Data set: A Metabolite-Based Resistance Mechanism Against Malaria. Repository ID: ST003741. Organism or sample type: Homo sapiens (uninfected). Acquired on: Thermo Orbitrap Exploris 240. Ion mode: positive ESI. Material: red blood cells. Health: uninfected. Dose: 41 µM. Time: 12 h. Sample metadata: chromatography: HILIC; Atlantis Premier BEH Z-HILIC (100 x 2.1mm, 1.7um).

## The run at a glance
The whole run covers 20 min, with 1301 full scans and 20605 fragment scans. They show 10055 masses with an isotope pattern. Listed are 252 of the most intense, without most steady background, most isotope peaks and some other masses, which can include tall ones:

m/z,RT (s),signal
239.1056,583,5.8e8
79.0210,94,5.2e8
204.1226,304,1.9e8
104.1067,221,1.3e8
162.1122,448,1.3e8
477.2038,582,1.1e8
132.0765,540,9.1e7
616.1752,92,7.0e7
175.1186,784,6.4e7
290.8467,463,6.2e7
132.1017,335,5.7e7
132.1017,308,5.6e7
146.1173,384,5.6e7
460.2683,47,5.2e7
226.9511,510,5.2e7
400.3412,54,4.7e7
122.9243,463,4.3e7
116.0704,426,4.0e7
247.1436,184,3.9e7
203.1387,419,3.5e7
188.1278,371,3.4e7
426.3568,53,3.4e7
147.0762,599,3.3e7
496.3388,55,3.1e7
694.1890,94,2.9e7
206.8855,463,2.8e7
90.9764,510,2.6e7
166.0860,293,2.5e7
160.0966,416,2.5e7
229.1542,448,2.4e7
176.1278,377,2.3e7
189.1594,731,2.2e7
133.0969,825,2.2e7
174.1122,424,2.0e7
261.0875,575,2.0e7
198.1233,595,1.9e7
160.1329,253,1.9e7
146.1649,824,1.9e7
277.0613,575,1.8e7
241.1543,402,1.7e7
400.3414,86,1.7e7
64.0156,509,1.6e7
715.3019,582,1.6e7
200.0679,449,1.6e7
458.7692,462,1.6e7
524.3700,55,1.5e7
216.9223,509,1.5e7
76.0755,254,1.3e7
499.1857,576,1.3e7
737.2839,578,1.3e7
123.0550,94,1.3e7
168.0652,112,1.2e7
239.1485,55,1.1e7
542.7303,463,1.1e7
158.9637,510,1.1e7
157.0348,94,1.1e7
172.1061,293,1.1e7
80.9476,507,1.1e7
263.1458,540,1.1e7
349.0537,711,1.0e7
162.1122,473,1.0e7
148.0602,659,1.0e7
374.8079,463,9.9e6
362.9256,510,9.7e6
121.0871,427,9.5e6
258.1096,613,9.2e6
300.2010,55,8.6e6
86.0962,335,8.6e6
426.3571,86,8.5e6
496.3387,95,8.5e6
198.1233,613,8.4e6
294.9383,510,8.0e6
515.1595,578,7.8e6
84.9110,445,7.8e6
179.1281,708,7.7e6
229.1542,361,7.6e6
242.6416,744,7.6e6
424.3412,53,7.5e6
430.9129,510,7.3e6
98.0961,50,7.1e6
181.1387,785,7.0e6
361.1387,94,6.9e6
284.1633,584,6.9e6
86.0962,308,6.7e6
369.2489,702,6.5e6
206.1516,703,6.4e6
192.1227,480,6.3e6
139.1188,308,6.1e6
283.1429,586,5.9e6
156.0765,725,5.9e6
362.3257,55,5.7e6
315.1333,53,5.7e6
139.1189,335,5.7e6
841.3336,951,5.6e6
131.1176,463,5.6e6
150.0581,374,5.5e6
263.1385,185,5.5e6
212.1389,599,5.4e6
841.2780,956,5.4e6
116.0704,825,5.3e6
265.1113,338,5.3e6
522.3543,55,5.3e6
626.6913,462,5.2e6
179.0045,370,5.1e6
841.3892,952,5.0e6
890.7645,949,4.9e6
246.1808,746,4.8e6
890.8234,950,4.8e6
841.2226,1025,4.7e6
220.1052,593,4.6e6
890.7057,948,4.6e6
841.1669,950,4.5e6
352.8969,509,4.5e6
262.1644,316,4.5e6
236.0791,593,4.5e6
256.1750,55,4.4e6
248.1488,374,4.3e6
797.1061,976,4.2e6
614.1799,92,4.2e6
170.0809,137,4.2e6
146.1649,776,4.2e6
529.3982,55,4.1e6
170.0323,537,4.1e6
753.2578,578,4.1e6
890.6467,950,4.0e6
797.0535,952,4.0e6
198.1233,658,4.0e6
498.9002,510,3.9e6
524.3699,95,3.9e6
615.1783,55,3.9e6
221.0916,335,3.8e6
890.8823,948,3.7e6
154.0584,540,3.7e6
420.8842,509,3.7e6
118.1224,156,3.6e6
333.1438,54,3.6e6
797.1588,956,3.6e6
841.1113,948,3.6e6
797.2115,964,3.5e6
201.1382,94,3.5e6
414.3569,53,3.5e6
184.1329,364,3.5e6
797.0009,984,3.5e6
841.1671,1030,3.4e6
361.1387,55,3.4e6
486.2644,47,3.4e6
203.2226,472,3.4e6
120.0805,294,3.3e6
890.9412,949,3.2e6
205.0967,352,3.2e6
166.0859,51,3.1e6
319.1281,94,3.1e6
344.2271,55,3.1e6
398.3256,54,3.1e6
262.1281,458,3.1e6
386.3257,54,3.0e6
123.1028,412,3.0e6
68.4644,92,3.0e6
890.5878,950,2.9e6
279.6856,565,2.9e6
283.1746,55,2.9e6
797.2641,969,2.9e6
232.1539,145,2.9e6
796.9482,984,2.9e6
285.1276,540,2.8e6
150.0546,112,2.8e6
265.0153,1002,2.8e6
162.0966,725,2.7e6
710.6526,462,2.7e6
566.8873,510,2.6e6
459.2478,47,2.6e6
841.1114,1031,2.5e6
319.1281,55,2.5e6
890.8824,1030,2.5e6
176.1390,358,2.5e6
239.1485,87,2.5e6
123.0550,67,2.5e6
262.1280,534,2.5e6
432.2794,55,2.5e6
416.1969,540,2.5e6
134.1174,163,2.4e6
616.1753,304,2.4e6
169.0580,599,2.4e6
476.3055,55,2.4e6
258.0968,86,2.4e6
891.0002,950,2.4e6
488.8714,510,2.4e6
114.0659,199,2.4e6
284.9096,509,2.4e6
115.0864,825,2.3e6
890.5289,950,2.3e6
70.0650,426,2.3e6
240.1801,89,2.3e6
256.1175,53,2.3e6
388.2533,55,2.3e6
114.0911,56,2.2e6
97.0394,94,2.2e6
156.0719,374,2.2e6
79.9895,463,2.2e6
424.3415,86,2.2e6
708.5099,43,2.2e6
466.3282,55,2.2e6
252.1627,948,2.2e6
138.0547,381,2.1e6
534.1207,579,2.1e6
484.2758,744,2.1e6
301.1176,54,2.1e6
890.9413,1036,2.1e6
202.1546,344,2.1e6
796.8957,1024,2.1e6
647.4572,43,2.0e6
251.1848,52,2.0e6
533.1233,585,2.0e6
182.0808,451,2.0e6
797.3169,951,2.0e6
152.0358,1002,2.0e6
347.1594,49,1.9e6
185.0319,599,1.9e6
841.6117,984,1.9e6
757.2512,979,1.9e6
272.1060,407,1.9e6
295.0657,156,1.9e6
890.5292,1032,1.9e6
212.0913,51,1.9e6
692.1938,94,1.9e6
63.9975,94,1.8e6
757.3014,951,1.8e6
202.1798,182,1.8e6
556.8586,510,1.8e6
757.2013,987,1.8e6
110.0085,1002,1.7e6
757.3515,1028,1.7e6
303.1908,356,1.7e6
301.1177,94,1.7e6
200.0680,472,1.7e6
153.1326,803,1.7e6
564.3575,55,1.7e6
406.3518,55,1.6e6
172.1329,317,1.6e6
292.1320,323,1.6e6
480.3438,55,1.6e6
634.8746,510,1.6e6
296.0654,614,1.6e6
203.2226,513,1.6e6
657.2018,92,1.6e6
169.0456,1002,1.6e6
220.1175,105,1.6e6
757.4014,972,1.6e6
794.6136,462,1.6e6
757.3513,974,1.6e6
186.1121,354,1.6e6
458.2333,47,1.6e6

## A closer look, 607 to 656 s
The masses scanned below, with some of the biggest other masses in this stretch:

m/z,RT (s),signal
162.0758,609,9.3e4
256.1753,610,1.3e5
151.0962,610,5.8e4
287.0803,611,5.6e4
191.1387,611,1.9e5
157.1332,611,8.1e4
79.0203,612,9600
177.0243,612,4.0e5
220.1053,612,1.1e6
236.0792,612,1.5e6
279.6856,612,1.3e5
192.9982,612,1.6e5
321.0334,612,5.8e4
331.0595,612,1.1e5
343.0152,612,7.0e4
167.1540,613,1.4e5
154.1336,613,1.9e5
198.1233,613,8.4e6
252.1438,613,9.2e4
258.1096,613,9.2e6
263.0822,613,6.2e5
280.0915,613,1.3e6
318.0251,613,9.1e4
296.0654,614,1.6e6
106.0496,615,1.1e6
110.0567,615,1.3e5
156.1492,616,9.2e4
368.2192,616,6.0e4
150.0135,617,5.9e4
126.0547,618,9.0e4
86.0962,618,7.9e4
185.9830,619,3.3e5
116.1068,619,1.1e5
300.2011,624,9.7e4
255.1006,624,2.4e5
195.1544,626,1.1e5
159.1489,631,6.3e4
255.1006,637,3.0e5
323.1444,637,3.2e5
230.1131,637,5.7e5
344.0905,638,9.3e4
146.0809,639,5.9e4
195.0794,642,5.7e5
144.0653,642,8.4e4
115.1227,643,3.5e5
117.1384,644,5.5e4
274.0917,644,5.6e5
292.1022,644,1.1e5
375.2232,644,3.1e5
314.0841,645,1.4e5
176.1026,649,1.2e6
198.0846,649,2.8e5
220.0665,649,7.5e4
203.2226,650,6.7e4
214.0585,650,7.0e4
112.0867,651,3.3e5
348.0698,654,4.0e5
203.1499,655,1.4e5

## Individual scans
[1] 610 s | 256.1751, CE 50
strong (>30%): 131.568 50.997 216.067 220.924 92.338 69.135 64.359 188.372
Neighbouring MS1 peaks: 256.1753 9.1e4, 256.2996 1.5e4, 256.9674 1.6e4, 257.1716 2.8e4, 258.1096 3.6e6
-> Best ion formula, uncertain: C10H26NO6+. Another ion of the same compound would help confirm this. Some main peaks are unassigned, so the spectrum may be mixed.

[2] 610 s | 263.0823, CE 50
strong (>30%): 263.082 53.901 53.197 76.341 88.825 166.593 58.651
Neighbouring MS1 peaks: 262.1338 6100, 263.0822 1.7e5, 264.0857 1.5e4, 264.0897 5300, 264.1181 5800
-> Composition C8H20KN2O3S+; not identified further. Another ion of the same compound would help confirm this. Some main peaks are unassigned, so the spectrum may be mixed.

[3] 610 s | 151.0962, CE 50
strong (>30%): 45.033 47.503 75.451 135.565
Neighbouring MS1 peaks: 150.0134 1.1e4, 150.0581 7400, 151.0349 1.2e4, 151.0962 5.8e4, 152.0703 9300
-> Composition C6H15O4+; not identified further. A better scan would help confirm this. Some main peaks are unassigned, so the spectrum may be mixed.

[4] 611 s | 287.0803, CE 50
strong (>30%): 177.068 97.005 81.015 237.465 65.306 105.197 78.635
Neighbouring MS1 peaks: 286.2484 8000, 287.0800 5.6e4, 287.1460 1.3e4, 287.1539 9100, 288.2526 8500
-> Best ion formula, uncertain: C9H21O6P2+. A better scan would help confirm this. Some main peaks are unassigned, so the spectrum may be mixed.

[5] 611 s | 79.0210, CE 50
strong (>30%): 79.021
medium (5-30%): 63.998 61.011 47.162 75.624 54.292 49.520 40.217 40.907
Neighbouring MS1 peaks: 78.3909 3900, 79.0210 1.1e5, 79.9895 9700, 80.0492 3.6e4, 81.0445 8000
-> Likely formula C2H6OS ([M+H]+, ion C2H7OS+).

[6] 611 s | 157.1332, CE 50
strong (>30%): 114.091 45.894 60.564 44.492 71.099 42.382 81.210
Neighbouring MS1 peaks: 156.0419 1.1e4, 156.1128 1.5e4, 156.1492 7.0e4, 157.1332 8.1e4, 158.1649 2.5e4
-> Composition C8H17N2O+; not identified further. A better scan would help confirm this. Some main peaks are unassigned, so the spectrum may be mixed.

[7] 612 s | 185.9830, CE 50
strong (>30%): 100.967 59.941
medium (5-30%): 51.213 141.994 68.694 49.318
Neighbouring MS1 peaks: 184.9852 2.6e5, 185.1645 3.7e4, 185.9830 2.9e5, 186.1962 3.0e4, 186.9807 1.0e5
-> Likely inorganic or metal-containing ion. A better scan would help confirm this. Estimated probability 0.78.

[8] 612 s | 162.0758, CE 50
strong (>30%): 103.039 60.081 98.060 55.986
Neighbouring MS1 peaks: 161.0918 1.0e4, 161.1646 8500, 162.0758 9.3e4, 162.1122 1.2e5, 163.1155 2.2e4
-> Likely formula C6H11NO4 ([M+H]+, ion C6H12NO4+). Estimated probability 0.75. The spectrum may be mixed.
Candidates for C6H11NO4 [M+H]+, with the chance of each: Aminoadipate, NC(CCCC(=O)O)C(=O)O: 0.08; 2-Amino-3-methylpentanedioic acid, CC(CC(=O)O)C(N)C(=O)O: 0.04; CC(CC(N)C(=O)O)C(=O)O: 0.03; not listed: 0.85
Assigned peaks: 60.081 C3H10N+ loss of C3H2O4; 98.060 C5H8NO+ loss of CH2O2 + H2O; 103.039 C4H7O3+ loss of C2H5NO

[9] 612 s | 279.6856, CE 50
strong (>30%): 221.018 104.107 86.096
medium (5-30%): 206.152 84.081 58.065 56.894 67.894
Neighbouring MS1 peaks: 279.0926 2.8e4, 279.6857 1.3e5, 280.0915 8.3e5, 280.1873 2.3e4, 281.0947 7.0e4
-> By mass alone: 58.065 C3H8N+. Formula: undetermined. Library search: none. The spectrum may be mixed.

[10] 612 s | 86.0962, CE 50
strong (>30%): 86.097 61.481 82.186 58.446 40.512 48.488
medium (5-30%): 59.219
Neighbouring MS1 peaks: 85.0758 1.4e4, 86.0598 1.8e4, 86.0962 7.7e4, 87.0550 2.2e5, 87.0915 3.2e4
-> Composition C5H12N+; not identified further. A better scan would help confirm this. Some main peaks are unassigned, so the spectrum may be mixed.

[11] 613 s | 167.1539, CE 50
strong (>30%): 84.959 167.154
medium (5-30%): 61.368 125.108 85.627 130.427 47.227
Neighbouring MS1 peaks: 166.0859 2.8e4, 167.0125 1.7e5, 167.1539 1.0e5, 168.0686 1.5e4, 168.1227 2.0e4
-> Likely inorganic or metal-containing ion. A better scan would help confirm this. Estimated probability 0.78. The spectrum may be mixed.

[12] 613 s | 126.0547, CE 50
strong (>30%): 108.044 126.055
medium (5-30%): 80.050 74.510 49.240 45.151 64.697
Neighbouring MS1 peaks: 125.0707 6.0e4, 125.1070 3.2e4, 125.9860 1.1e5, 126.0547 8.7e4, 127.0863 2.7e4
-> Likely formula C6H7NO2 ([M+H]+, ion C6H8NO2+). Estimated probability 0.98. The spectrum may be mixed.
Assigned peaks: 80.050 C5H6N+ loss of CH2O2; 108.044 C6H6NO+ loss of H2O; 126.055 precursor

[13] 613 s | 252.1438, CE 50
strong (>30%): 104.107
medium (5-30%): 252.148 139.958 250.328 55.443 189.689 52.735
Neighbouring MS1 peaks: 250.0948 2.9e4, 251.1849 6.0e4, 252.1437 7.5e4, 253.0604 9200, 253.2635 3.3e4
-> Best ion formula, uncertain: C10H22NO6+. A better scan would help confirm this.

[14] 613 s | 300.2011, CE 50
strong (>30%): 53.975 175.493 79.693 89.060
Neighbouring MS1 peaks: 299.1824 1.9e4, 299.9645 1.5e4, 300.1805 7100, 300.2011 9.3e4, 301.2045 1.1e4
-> Best ion formula, uncertain: C12H30NO7+. Another ion of the same compound would help confirm this. Some main peaks are unassigned, so the spectrum may be mixed.

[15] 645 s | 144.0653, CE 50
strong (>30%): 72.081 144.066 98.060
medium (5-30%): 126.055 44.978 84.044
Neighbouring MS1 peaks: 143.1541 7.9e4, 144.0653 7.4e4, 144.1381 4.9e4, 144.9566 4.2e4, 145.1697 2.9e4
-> Likely formula C6H9NO3 ([M+H]+, ion C6H10NO3+). Estimated probability 0.94.
Assigned peaks: 72.081 C4H10N+ loss of C2O3; 84.044 C4H6NO+ loss of C2H4O2; 98.060 C5H8NO+ loss of CH2O2; 126.055 C6H8NO2+ loss of H2O; 144.066 precursor

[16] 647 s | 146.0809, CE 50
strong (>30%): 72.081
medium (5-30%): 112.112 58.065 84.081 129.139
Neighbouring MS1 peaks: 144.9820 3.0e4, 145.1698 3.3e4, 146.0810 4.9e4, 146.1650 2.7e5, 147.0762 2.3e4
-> Likely formula C6H11NO3 ([M+H]+, ion C6H12NO3+). Estimated probability 0.97.
Assigned peaks: 58.065 C3H8N+ loss of C3H4O3; 72.081 C4H10N+ loss of C2H2O3; 84.081 C5H10N+ loss of CH2O3

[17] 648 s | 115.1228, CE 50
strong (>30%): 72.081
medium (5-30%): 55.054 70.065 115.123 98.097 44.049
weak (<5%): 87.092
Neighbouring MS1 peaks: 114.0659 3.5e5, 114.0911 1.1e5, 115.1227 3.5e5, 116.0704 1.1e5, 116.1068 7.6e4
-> Likely formula C6H14N2 ([M+H]+, ion C6H15N2+). Estimated probability 0.74.
Candidates for C6H14N2 [M+H]+, with the chance of each: 2,4,5-trimethylimidazolidine, CC1NC(C)C(C)N1: 0.05; 2-methyl-1,3-diazepane, CC1NCCCCN1: 0.04; N'-ethenylbutane-1,4-diamine, C=CNCCCCN: 0.04; 2-(aziridin-1-yl)-2-methylpropan-1-amine, CC(C)(CN)N1CC1: 0.03; not listed: 0.84
Assigned peaks: 44.049 C2H6N+ loss of C4H9N; 55.054 C4H7+ loss of C2H8N2; 70.065 C4H8N+ loss of C2H7N; 72.081 C4H10N+ loss of C2H5N; 98.097 C6H12N+ loss of NH3; 115.123 precursor

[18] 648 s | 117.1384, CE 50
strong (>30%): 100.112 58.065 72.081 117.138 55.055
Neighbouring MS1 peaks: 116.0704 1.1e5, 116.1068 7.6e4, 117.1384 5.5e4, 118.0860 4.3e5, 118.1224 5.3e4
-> Likely formula C6H16N2 ([M+H]+, ion C6H17N2+). Estimated probability 0.96.
Assigned peaks: 55.055 C4H7+; 58.065 C3H8N+ loss of C3H9N; 72.081 C4H10N+ loss of C2H7N; 100.112 C6H14N+ loss of NH3; 117.138 precursor

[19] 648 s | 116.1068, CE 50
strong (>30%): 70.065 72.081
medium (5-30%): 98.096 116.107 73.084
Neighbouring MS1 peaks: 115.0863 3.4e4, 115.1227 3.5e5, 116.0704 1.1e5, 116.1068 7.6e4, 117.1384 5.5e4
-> Composition C6H14NO+; not identified further. Estimated probability 1.00.
Assigned peaks: 70.065 C4H8N+ loss of C2H6O; 72.081 C4H10N+ loss of C2H4O; 98.096 C6H12N+ loss of H2O; 116.107 precursor

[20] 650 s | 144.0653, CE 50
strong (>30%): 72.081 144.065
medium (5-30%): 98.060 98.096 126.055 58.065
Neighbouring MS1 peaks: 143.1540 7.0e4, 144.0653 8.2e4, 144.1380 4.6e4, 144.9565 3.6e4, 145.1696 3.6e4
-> Likely formula C6H9NO3 ([M+H]+, ion C6H10NO3+). Estimated probability 0.91.
Candidates for C6H9NO3 [M+H]+, with the chance of each: Trimethadione, CN1C(=O)OC(C)(C)C1=O: 0.38; 5,6-dimethylmorpholine-2,3-dione, CC1NC(=O)C(=O)OC1C: 0.04; not listed: 0.58
Assigned peaks: 58.065 C3H8N+ loss of C3H2O3; 72.081 C4H10N+ loss of C2O3; 98.060 C5H8NO+ loss of CH2O2; 126.055 C6H8NO2+ loss of H2O; 144.065 precursor

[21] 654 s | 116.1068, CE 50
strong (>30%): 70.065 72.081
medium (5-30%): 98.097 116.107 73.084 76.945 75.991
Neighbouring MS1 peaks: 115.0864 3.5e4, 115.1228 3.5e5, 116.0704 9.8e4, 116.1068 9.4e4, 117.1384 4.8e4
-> Composition C6H14NO+; not identified further. Estimated probability 1.00.
Assigned peaks: 70.065 C4H8N+ loss of C2H6O; 72.081 C4H10N+ loss of C2H4O; 98.097 C6H12N+ loss of H2O; 116.107 precursor

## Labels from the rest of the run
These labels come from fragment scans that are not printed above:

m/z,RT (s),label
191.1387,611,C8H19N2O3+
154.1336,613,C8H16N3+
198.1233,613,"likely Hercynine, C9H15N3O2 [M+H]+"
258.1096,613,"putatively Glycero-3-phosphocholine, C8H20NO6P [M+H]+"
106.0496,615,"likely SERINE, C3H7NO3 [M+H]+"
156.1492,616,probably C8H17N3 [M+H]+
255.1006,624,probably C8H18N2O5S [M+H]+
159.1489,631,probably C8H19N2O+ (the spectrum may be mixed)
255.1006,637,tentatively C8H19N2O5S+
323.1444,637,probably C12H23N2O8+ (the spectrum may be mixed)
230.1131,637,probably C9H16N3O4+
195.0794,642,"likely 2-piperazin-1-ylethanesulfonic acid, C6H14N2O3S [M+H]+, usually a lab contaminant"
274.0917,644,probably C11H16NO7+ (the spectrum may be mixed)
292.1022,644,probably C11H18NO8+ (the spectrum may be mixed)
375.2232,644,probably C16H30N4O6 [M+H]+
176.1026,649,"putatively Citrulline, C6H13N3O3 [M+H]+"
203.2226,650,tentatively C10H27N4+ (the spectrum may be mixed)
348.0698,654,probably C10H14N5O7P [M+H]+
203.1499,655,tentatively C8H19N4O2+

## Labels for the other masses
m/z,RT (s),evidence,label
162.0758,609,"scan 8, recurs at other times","probably C6H11NO4 [M+H]+ (the spectrum may be mixed) (perhaps background, or a peak's tail)"
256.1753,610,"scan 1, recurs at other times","tentatively C10H26NO6+ (the spectrum may be mixed) (perhaps background, or a peak's tail)"
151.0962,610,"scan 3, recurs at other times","probably C6H15O4+ (the spectrum may be mixed) (perhaps background, or a peak's tail)"
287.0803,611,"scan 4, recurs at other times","tentatively C9H21O6P2+ (the spectrum may be mixed) (perhaps background, or a peak's tail)"
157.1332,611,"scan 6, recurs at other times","probably C8H17N2O+ (the spectrum may be mixed) (perhaps background, or a peak's tail)"
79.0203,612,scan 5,probably C2H6OS [M+H]+
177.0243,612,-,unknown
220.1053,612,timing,probably [M+Na]+ of the molecule that gives 198.1233 (likely Hercynine)
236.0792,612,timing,probably [M+K]+ of the molecule that gives 198.1233 (likely Hercynine)
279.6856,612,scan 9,unknown
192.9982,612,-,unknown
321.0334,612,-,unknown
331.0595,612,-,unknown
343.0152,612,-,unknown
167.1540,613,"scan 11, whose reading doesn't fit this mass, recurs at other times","unknown (perhaps background, or a peak's tail)"
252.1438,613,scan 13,tentatively C10H22NO6+
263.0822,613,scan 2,probably C8H20KN2O3S+ (the spectrum may be mixed)
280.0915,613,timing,probably [M+Na]+ of the molecule that gives 258.1096 (putatively Glycero-3-phosphocholine)
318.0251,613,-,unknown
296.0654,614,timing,probably [M+K]+ of the molecule that gives 258.1096 (putatively Glycero-3-phosphocholine)
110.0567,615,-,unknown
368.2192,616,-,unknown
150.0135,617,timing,probably [M+2Na-H]+ of the molecule that gives 106.0496 (likely SERINE)
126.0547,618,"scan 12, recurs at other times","probably C6H7NO2 [M+H]+ (the spectrum may be mixed) (perhaps background, or a peak's tail)"
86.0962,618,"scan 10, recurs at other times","probably C5H12N+ (the spectrum may be mixed) (perhaps background, or a peak's tail)"
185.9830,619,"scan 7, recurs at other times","probably an inorganic or metal-containing ion (perhaps background, or a peak's tail)"
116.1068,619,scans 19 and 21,C6H14NO+
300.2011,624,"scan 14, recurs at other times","tentatively C12H30NO7+ (the spectrum may be mixed) (perhaps background, or a peak's tail)"
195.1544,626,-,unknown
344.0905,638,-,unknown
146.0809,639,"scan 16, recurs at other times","probably C6H11NO3 [M+H]+ (perhaps background, or a peak's tail)"
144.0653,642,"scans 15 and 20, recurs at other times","probably C6H9NO3 [M+H]+ (perhaps background, or a peak's tail)"
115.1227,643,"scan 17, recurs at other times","probably C6H14N2 [M+H]+ (perhaps background, or a peak's tail)"
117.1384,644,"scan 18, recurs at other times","probably C6H16N2 [M+H]+ (perhaps background, or a peak's tail)"
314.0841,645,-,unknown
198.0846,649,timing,probably [M+Na]+ of the molecule that gives 176.1026 (putatively Citrulline)
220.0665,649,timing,probably [M+2Na-H]+ of the molecule that gives 176.1026 (putatively Citrulline)
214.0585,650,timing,probably [M+K]+ of the molecule that gives 176.1026 (putatively Citrulline)
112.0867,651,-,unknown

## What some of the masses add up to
- At 613 s, 3 masses probably come from one molecule, putatively Glycero-3-phosphocholine (C8H20NO6P): 258.1096 [M+H]+, 280.0915 [M+Na]+ and 296.0654 [M+K]+.
- At 613 s, 3 masses probably come from one molecule, likely Hercynine (C9H15N3O2): 198.1233 [M+H]+, 220.1053 [M+Na]+ and 236.0792 [M+K]+.
- At 615 s, 2 masses probably come from one molecule, likely SERINE (C3H7NO3): 106.0496 [M+H]+ and 150.0135 [M+2Na-H]+.
- At 649 s, 4 masses probably come from one molecule, putatively Citrulline (C6H13N3O3): 176.1026 [M+H]+, 198.0846 [M+Na]+, 214.0585 [M+K]+ and 220.0665 [M+2Na-H]+.